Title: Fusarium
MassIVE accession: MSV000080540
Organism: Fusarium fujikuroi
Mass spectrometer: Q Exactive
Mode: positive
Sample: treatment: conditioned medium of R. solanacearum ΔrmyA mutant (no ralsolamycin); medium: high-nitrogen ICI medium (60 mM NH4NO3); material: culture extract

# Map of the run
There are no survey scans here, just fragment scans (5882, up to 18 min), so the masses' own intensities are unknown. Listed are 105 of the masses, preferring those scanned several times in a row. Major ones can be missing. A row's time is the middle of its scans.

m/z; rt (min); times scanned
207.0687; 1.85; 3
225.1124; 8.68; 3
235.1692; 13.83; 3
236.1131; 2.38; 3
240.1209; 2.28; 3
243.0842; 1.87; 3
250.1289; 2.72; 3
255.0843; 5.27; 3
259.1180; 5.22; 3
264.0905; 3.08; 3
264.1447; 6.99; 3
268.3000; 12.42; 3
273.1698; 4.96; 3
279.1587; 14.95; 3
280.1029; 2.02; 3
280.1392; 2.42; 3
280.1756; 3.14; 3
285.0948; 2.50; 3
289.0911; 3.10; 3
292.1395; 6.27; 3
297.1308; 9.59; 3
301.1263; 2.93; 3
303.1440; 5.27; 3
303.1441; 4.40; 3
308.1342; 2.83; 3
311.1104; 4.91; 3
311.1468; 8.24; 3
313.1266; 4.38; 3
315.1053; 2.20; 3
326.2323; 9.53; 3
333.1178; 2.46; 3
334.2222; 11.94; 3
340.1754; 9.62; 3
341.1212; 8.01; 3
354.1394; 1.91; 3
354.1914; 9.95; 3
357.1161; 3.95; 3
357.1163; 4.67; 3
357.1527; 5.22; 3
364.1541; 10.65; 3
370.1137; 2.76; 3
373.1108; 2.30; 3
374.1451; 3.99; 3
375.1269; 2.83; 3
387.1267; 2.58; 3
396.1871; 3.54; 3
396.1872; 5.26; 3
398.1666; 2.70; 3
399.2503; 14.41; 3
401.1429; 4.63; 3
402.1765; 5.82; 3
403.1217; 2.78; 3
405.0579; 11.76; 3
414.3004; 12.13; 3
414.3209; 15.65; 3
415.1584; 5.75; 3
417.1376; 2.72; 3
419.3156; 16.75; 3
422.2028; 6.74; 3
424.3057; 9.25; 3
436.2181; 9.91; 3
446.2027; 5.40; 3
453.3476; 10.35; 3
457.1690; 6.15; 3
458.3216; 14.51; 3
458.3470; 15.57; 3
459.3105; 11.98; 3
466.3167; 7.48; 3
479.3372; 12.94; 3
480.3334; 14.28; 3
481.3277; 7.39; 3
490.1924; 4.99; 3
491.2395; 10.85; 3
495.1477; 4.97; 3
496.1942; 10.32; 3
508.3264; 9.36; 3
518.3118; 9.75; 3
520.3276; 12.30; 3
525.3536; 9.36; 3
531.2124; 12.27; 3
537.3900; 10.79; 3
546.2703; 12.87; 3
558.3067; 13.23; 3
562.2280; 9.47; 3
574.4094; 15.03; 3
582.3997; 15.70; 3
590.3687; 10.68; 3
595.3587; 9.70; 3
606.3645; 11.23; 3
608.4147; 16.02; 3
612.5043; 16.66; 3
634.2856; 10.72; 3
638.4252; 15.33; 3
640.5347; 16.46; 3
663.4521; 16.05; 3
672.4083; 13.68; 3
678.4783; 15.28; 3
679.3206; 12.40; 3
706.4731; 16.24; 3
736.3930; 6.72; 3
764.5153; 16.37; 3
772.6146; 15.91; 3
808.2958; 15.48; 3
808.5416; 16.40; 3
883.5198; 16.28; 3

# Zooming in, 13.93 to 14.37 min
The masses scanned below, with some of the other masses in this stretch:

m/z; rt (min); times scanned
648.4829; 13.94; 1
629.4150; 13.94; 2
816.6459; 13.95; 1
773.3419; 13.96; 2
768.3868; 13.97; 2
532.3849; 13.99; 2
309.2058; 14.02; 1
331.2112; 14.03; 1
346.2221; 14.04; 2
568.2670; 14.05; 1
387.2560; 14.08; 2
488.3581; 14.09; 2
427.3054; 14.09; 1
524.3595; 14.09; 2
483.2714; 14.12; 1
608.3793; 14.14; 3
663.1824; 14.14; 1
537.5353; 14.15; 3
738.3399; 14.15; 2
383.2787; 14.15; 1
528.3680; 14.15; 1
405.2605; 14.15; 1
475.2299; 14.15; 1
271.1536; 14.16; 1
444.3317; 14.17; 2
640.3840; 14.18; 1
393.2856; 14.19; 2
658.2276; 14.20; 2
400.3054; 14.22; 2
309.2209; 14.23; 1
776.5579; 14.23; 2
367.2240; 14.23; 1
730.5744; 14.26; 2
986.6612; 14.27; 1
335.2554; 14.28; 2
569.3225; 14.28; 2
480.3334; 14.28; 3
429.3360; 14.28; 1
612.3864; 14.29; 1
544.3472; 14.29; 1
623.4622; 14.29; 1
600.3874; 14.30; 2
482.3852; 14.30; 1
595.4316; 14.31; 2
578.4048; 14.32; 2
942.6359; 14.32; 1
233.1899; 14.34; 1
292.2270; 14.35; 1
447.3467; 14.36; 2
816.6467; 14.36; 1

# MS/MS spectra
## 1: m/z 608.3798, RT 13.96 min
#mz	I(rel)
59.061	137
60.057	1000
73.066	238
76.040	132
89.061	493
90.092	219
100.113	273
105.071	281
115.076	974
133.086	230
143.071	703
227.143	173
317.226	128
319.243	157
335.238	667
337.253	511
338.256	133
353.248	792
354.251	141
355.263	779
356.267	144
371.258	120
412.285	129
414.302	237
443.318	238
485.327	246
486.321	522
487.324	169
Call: Ion C33H54NO9+, likely [M+H]+ of C33H53NO9; structure open. A better scan would help confirm this.
Peaks: 73.066 C4H9O+; 76.040 C2H6NO2+; 90.092 C4H12NO+; 100.113 C6H14N+; 105.071 C8H9+; 115.076 C6H11O2+; 227.143 C16H19O+; 317.226 C24H29+; 319.243 C24H31+; 337.253 C24H33O+; 353.248 C24H33O2+; 355.263 C24H35O2+; 371.258 C24H35O3+; 412.285 C26H38NO3+; 414.302 C26H40NO3+; 443.318 C28H43O4+; 485.327 C30H45O5+; 486.321 C29H44NO5+

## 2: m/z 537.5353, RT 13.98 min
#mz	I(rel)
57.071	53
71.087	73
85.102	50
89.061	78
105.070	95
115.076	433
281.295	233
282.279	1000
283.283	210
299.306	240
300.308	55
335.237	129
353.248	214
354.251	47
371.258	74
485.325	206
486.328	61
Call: Ion C34H69N2O2+, likely [M+H]+ of C34H68N2O2; structure open.
Chance of each structure for C34H68N2O2 [M+H]+: N-[2-(hexadecanoylamino)ethyl]hexadecanamide, CCCCCCCCCCCCCCCC(=O)NCCNC(=O)CCCCCCCCCCCCCCC, p=0.30; 2-hexyl-N-[2-(2-hexyldecanoylamino)ethyl]decanamide, CCCCCCCCC(CCCCCC)C(=O)NCCNC(=O)C(CCCCCC)CCCCCCCC, p=0.05; none of these, p=0.65
Peaks: 57.071 C4H9+; 71.087 C5H11+; 85.102 C6H13+; 105.070 C8H9+; 115.076 C6H11O2+; 281.295 C18H37N2+; 282.279 C18H36NO+; 299.306 C18H39N2O+

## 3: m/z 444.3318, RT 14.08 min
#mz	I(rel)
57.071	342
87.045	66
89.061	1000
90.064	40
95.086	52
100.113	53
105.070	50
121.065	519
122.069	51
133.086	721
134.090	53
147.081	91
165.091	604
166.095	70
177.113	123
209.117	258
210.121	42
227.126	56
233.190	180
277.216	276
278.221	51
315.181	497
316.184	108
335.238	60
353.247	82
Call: Likely CC(C)(C)CC(C)(C)c1ccc(OCCOCCOCCOCCOCCO)cc1 (C24H42O6, [M+NH4]+). Likely class: Benzene and substituted derivatives.
Chance of each structure for C24H42O6 [M+NH4]+: CC(C)(C)CC(C)(C)c1ccc(OCCOCCOCCOCCOCCO)cc1, p=0.75; none of these, p=0.25
Peaks: 57.071 C4H9+ (*C(C)(C)C); 87.045 C4H7O2+; 95.086 C7H11+; 105.070 C8H9+; 121.065 C8H9O+; 147.081 C10H11O+; 165.091 C10H13O2+; 209.117 C12H17O3+; 233.190 C16H25O+ (*CCOc1ccc(C(C)(C)CC(C)(C)C)cc1); 315.181 C16H27O6+ (*c1ccc(OCCOCCOCCOCCOCCO)cc1)

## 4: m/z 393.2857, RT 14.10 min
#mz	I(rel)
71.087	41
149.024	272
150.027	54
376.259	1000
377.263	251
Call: Tentative composition C21H37N4O3+.
Chance of each structure for C21H33N3O3 [M+NH4]+: CC(C)(C)C(=O)Nc1cc(NC(=O)C(C)(C)C)cc(NC(=O)C(C)(C)C)c1, p=0.25; none of these, p=0.75
Peaks: 71.087 C5H11+; 149.024 C8H5O3+; 376.259 C21H34N3O3+

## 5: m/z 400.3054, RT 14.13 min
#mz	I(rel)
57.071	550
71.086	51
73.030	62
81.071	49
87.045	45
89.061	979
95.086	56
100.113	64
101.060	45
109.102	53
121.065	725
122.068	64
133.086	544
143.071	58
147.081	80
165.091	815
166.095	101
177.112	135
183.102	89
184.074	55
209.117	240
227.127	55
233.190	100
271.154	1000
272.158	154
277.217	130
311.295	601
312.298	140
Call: Ion formula C22H42NO5+; adduct and structure open.
Peaks: 57.071 C4H9+; 71.086 C5H11+; 73.030 C3H5O2+; 81.071 C6H9+; 87.045 C4H7O2+; 95.086 C7H11+; 101.060 C5H9O2+; 109.102 C8H13+; 121.065 C8H9O+; 147.081 C10H11O+; 165.091 C10H13O2+; 183.102 C10H15O3+; 209.117 C12H17O3+; 271.154 C14H23O5+; 311.295 C20H39O2+

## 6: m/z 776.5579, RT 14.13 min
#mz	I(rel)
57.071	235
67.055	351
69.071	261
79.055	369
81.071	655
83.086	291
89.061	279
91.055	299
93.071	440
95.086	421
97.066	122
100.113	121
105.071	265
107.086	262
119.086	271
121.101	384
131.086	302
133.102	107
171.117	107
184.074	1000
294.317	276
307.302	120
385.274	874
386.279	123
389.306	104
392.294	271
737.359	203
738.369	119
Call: Ion formula C45H79NO7P+; adduct and structure open.
Peaks: 57.071 C4H9+; 67.055 C5H7+; 69.071 C5H9+; 79.055 C6H7+; 81.071 C6H9+; 83.086 C6H11+; 91.055 C7H7+; 93.071 C7H9+; 95.086 C7H11+; 97.066 C6H9O+; 100.113 C6H14N+; 105.071 C8H9+; 107.086 C8H11+; 119.086 C9H11+; 121.101 C9H13+; 131.086 C10H11+; 133.102 C10H13+; 171.117 C13H15+; 184.074 C5H15NO4P+; 294.317 C20H40N+; 307.302 C21H39O+; 389.306 C25H41O3+

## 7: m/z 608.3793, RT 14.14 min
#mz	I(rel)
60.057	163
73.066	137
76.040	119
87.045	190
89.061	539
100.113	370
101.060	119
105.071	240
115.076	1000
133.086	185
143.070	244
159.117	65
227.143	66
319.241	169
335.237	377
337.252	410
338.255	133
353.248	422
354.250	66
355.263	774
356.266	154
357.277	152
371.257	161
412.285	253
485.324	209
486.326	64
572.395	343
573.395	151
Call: Ion C33H54NO9+, likely [M+H]+ of C33H53NO9; structure open. A better scan would help confirm this.
Peaks: 73.066 C4H9O+; 76.040 C2H6NO2+; 87.045 C4H7O2+; 100.113 C6H14N+; 101.060 C5H9O2+; 105.071 C8H9+; 115.076 C6H11O2+; 159.117 C12H15+; 227.143 C16H19O+; 319.241 C24H31+; 337.252 C24H33O+; 353.248 C24H33O2+; 355.263 C24H35O2+; 371.257 C24H35O3+; 412.285 C26H38NO3+

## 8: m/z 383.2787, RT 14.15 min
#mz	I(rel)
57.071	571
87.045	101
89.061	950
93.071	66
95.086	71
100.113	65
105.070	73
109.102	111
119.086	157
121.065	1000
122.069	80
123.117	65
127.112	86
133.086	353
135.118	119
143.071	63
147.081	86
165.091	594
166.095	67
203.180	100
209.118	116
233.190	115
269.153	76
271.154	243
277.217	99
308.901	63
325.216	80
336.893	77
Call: Ion C22H39O5+, likely [M+H]+ of C22H38O5; structure open.
Peaks: 57.071 C4H9+; 87.045 C4H7O2+; 93.071 C7H9+; 95.086 C7H11+; 105.070 C8H9+; 109.102 C8H13+; 119.086 C9H11+; 121.065 C8H9O+; 123.117 C9H15+; 127.112 C8H15O+; 135.118 C10H15+; 147.081 C10H11O+; 165.091 C10H13O2+; 203.180 C15H23+; 209.118 C12H17O3+; 233.190 C16H25O+; 271.154 C14H23O5+; 277.217 C18H29O2+

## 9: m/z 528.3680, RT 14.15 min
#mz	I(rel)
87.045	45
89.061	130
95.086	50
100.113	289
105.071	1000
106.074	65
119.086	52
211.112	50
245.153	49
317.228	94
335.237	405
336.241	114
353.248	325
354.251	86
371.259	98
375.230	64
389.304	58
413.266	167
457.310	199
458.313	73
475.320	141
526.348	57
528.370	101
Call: Ion formula C32H50NO5+; adduct and structure open.
Peaks: 87.045 C4H7O2+; 95.086 C7H11+; 105.071 C8H9+; 119.086 C9H11+; 211.112 C15H15O+; 245.153 C16H21O2+; 335.237 C24H31O+; 353.248 C24H33O2+; 371.259 C24H35O3+; 389.304 C25H41O3+; 457.310 C32H41O2+; 475.320 C32H43O3+; 528.370 precursor

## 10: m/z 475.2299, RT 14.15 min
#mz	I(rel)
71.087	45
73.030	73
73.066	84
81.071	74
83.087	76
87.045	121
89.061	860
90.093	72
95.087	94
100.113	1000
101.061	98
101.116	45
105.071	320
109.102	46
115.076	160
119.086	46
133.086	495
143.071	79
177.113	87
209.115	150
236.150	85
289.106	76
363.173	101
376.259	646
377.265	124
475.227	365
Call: Small ions: 105.071 C8H9+, 101.061 C5H9O2+, 100.113 C6H14N+, 95.087 C7H11+, 90.093 C4H12NO+, 89.061 C4H9O2+, 87.045 C4H7O2+, 83.087 C6H11+, 81.071 C6H9+, 73.066 C4H9O+, 73.030 C3H5O2+. Often a marker: 89.061 (polyethylene glycol unit); isomers are possible.

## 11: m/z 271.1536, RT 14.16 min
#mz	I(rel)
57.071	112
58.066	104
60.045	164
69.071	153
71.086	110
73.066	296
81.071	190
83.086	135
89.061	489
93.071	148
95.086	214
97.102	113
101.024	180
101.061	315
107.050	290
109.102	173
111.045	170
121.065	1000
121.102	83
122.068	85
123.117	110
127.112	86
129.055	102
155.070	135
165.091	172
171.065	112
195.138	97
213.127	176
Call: Ion C14H23O5+, likely [M+H]+ of C14H22O5; structure open.
Peaks: 57.071 C4H9+; 69.071 C5H9+; 71.086 C5H11+; 73.066 C4H9O+; 81.071 C6H9+; 83.086 C6H11+; 89.061 C4H9O2+; 93.071 C7H9+; 95.086 C7H11+; 97.102 C7H13+; 101.024 C4H5O3+; 101.061 C5H9O2+; 107.050 C7H7O+; 109.102 C8H13+; 111.045 C6H7O2+; 121.065 C8H9O+; 121.102 C9H13+; 123.117 C9H15+; 127.112 C8H15O+; 129.055 C6H9O3+; 155.070 C8H11O3+; 165.091 C10H13O2+; 171.065 C8H11O4+; 195.138 C12H19O2+

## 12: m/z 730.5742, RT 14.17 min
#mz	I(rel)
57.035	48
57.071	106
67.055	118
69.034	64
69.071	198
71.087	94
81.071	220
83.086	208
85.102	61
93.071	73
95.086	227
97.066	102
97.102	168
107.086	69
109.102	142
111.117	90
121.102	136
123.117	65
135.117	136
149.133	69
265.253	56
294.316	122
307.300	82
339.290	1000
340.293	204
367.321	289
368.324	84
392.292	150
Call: Ion formula C41H81NO7P+; adduct and structure open. Likely class: Glycerophospholipids.
Peaks: 57.035 C3H5O+; 57.071 C4H9+; 67.055 C5H7+; 69.034 C4H5O+; 69.071 C5H9+; 71.087 C5H11+; 81.071 C6H9+; 83.086 C6H11+; 85.102 C6H13+; 93.071 C7H9+; 95.086 C7H11+; 97.066 C6H9O+; 97.102 C7H13+; 107.086 C8H11+; 109.102 C8H13+; 111.117 C8H15+; 121.102 C9H13+; 123.117 C9H15+; 135.117 C10H15+; 149.133 C11H17+; 265.253 C18H33O+; 294.316 C20H40N+; 307.300 C21H39O+; 339.290 C21H39O3+; 367.321 C23H43O3+; 392.292 C20H43NO4P+

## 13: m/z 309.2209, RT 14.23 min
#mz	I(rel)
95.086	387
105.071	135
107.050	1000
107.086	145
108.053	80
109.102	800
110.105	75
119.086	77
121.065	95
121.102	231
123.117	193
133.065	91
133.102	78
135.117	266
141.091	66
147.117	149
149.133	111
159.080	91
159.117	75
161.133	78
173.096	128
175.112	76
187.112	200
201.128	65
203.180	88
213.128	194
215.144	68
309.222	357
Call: Ion formula C22H29O+; adduct and structure open.
Peaks: 95.086 C7H11+; 105.071 C8H9+; 107.050 C7H7O+; 107.086 C8H11+; 109.102 C8H13+; 119.086 C9H11+; 121.065 C8H9O+; 121.102 C9H13+; 123.117 C9H15+; 133.065 C9H9O+; 133.102 C10H13+; 135.117 C10H15+; 147.117 C11H15+; 149.133 C11H17+; 159.080 C11H11O+; 159.117 C12H15+; 161.133 C12H17+; 173.096 C12H13O+; 175.112 C12H15O+; 187.112 C13H15O+; 201.128 C14H17O+; 203.180 C15H23+; 213.128 C15H17O+; 215.144 C15H19O+; 309.222 precursor

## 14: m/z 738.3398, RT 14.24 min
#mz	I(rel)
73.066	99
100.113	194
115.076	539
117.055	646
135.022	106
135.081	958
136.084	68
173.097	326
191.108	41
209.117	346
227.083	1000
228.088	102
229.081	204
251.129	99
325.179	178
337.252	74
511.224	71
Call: Small ions: 117.055 C5H9O3+, 100.113 C6H14N+, 73.066 C4H9O+.

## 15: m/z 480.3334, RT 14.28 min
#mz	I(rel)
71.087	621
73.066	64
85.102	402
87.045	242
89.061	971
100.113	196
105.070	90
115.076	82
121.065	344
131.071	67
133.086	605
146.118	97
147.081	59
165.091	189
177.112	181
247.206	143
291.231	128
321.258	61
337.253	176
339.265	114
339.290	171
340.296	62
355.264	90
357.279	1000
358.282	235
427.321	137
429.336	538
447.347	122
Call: Tentative composition C27H46NO6+. Likely class: Steroids and steroid derivatives. A better scan would help confirm this.
Peaks: 71.087 C5H11+; 73.066 C4H9O+; 85.102 C6H13+; 87.045 C4H7O2+; 105.070 C8H9+; 115.076 C6H11O2+; 121.065 C8H9O+; 131.071 C6H11O3+; 147.081 C10H11O+; 165.091 C10H13O2+; 247.206 C17H27O+; 291.231 C19H31O2+; 321.258 C24H33+; 337.253 C24H33O+; 339.290 C21H39O3+; 355.264 C24H35O2+; 357.279 C24H37O2+

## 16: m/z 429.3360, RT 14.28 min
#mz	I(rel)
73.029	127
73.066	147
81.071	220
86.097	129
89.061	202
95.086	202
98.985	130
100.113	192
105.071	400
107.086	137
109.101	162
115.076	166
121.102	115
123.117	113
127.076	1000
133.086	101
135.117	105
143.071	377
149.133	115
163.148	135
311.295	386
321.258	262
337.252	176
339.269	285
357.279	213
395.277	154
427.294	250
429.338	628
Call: Small ions: 149.133 C11H17+, 135.117 C10H15+, 123.117 C9H15+, 121.102 C9H13+, 109.101 C8H13+, 107.086 C8H11+, 105.071 C8H9+, 100.113 C6H14N+, 95.086 C7H11+, 89.061 C4H9O2+, 86.097 C5H12N+, 81.071 C6H9+, 73.066 C4H9O+, 73.029 C3H5O2+. Often a marker: 89.061 (polyethylene glycol unit); isomers are possible.

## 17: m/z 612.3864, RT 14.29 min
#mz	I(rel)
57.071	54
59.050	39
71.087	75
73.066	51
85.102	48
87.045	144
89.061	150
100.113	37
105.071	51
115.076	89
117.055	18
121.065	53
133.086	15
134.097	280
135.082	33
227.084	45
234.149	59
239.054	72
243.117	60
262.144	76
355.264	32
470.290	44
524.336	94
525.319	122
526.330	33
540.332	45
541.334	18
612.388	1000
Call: Small ions: 135.082 C9H11O+, 134.097 C9H12N+, 117.055 C5H9O3+, 105.071 C8H9+, 100.113 C6H14N+, 89.061 C4H9O2+, 87.045 C4H7O2+, 85.102 C6H13+, 73.066 C4H9O+, 71.087 C5H11+, 59.050 C3H7O+, 57.071 C4H9+. Often a marker: 89.061 (polyethylene glycol unit); isomers are possible.

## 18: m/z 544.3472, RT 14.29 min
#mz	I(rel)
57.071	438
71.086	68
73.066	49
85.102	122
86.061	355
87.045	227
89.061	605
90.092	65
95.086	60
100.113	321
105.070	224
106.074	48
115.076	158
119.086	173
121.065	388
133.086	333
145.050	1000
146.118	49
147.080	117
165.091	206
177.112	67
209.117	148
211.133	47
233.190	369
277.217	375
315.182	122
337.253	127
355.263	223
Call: Small ions: 119.086 C9H11+, 105.070 C8H9+, 100.113 C6H14N+, 95.086 C7H11+, 90.092 C4H12NO+, 89.061 C4H9O2+, 87.045 C4H7O2+, 86.061 C4H8NO+, 85.102 C6H13+, 71.086 C5H11+, 57.071 C4H9+. Often a marker: 89.061 (polyethylene glycol unit); isomers are possible.

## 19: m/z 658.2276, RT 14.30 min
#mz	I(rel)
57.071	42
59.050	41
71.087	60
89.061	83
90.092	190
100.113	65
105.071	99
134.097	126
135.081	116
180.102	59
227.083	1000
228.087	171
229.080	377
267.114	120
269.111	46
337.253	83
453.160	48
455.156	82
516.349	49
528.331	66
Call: Small ions: 134.097 C9H12N+, 105.071 C8H9+, 100.113 C6H14N+, 90.092 C4H12NO+, 89.061 C4H9O2+, 71.087 C5H11+.

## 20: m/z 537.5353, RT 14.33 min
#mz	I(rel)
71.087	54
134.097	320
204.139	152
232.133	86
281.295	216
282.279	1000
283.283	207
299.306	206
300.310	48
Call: Tentatively N-[2-(hexadecanoylamino)ethyl]hexadecanamide, CCCCCCCCCCCCCCCC(=O)NCCNC(=O)CCCCCCCCCCCCCCC or a related isomer (C34H68N2O2, [M+H]+). Likely class: Fatty Acyls.
Peaks: 71.087 C5H11+; 134.097 C9H12N+; 281.295 C18H37N2+; 282.279 C18H36NO+; 299.306 C18H39N2O+

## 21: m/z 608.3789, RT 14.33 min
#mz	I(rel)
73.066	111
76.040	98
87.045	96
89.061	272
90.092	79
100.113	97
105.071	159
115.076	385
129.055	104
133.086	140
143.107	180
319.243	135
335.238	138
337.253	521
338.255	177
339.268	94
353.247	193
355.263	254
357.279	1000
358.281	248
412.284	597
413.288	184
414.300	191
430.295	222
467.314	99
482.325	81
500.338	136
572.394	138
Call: Ion C33H54NO9+, likely [M+H]+ of C33H53NO9; structure open. A better scan would help confirm this.
Peaks: 73.066 C4H9O+; 76.040 C2H6NO2+; 87.045 C4H7O2+; 90.092 C4H12NO+; 100.113 C6H14N+; 105.071 C8H9+; 115.076 C6H11O2+; 129.055 C6H9O3+; 143.107 C8H15O2+; 319.243 C24H31+; 337.253 C24H33O+; 339.268 C24H35O+; 353.247 C24H33O2+; 355.263 C24H35O2+; 357.279 C24H37O2+; 412.284 C26H38NO3+; 414.300 C26H40NO3+; 430.295 C26H40NO4+; 500.338 C30H46NO5+

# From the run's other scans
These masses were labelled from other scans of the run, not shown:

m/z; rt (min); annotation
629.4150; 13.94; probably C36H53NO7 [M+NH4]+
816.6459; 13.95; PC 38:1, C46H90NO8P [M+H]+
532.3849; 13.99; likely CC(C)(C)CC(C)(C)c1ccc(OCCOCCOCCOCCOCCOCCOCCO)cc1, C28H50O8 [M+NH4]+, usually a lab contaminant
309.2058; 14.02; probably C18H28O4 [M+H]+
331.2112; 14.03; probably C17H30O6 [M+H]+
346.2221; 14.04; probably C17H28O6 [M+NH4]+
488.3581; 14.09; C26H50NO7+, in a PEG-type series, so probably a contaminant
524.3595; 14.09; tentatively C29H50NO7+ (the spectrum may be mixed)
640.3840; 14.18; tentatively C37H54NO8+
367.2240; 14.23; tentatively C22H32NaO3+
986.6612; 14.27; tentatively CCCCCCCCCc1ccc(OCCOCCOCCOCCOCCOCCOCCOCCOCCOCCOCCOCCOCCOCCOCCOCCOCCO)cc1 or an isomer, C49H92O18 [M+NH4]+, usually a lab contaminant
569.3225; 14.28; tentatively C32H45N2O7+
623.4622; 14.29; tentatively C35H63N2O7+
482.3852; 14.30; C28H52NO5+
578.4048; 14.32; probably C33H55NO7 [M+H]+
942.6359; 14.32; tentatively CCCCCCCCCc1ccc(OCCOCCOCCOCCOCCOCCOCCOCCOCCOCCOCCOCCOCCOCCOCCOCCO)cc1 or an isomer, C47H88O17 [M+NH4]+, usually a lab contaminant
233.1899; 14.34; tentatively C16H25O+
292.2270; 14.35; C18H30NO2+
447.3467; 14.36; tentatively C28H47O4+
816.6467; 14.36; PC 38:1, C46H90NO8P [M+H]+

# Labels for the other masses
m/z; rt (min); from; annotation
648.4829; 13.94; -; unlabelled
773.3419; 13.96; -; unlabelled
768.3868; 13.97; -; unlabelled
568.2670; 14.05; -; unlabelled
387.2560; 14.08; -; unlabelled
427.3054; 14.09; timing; probably [M+H]+ of the molecule that gives 444.3317 (likely CC(C)(C)CC(C)(C)c1ccc(OCCOCCOCCOCCOCCO)cc1), usually a lab contaminant
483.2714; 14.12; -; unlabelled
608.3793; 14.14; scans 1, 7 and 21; probably C33H53NO9 [M+H]+
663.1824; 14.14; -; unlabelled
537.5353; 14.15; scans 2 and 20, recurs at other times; tentatively N-[2-(hexadecanoylamino)ethyl]hexadecanamide or an isomer, C34H68N2O2 [M+H]+, usually a lab contaminant (perhaps background, or a peak's tail)
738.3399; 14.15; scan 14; unlabelled
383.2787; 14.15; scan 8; probably C22H38O5 [M+H]+
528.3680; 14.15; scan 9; C32H50NO5+
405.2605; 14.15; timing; probably [M+Na]+ of the molecule that gives 383.2787 (C22H38O5)
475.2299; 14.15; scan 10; unlabelled
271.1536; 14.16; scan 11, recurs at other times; probably C14H22O5 [M+H]+ (perhaps background, or a peak's tail)
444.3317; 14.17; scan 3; likely CC(C)(C)CC(C)(C)c1ccc(OCCOCCOCCOCCOCCO)cc1, C24H42O6 [M+NH4]+, usually a lab contaminant
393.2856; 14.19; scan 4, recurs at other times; tentatively C21H37N4O3+ (perhaps background, or a peak's tail)
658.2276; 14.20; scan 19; unlabelled
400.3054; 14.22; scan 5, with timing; probably [M+NH4]+ of the molecule that gives 383.2787 (C22H38O5)
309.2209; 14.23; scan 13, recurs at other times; C22H29O+ (perhaps background, or a peak's tail)
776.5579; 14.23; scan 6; C45H79NO7P+
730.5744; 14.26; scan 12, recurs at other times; C41H81NO7P+ (perhaps background, or a peak's tail)
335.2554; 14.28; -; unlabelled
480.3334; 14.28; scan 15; tentatively C27H46NO6+
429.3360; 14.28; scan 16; unlabelled
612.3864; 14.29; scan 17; unlabelled
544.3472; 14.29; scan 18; unlabelled
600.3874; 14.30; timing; probably [M+Na]+ of the molecule that gives 578.4048 (C33H55NO7)
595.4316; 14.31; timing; probably [M+NH4]+ of the molecule that gives 578.4048 (C33H55NO7)

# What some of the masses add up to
- At 14.15 min, 3 masses probably come from one molecule, C22H38O5: 383.2787 [M+H]+, 405.2605 [M+Na]+ and 400.3054 [M+NH4]+.
- At 14.17 min, 2 masses probably come from one molecule, likely CC(C)(C)CC(C)(C)c1ccc(OCCOCCOCCOCCOCCO)cc1 (C24H42O6), usually a lab contaminant: 444.3317 [M+NH4]+ and 427.3054 [M+H]+.
- At 14.32 min, 3 masses probably come from one molecule, C33H55NO7: 578.4048 [M+H]+, 600.3874 [M+Na]+ and 595.4316 [M+NH4]+.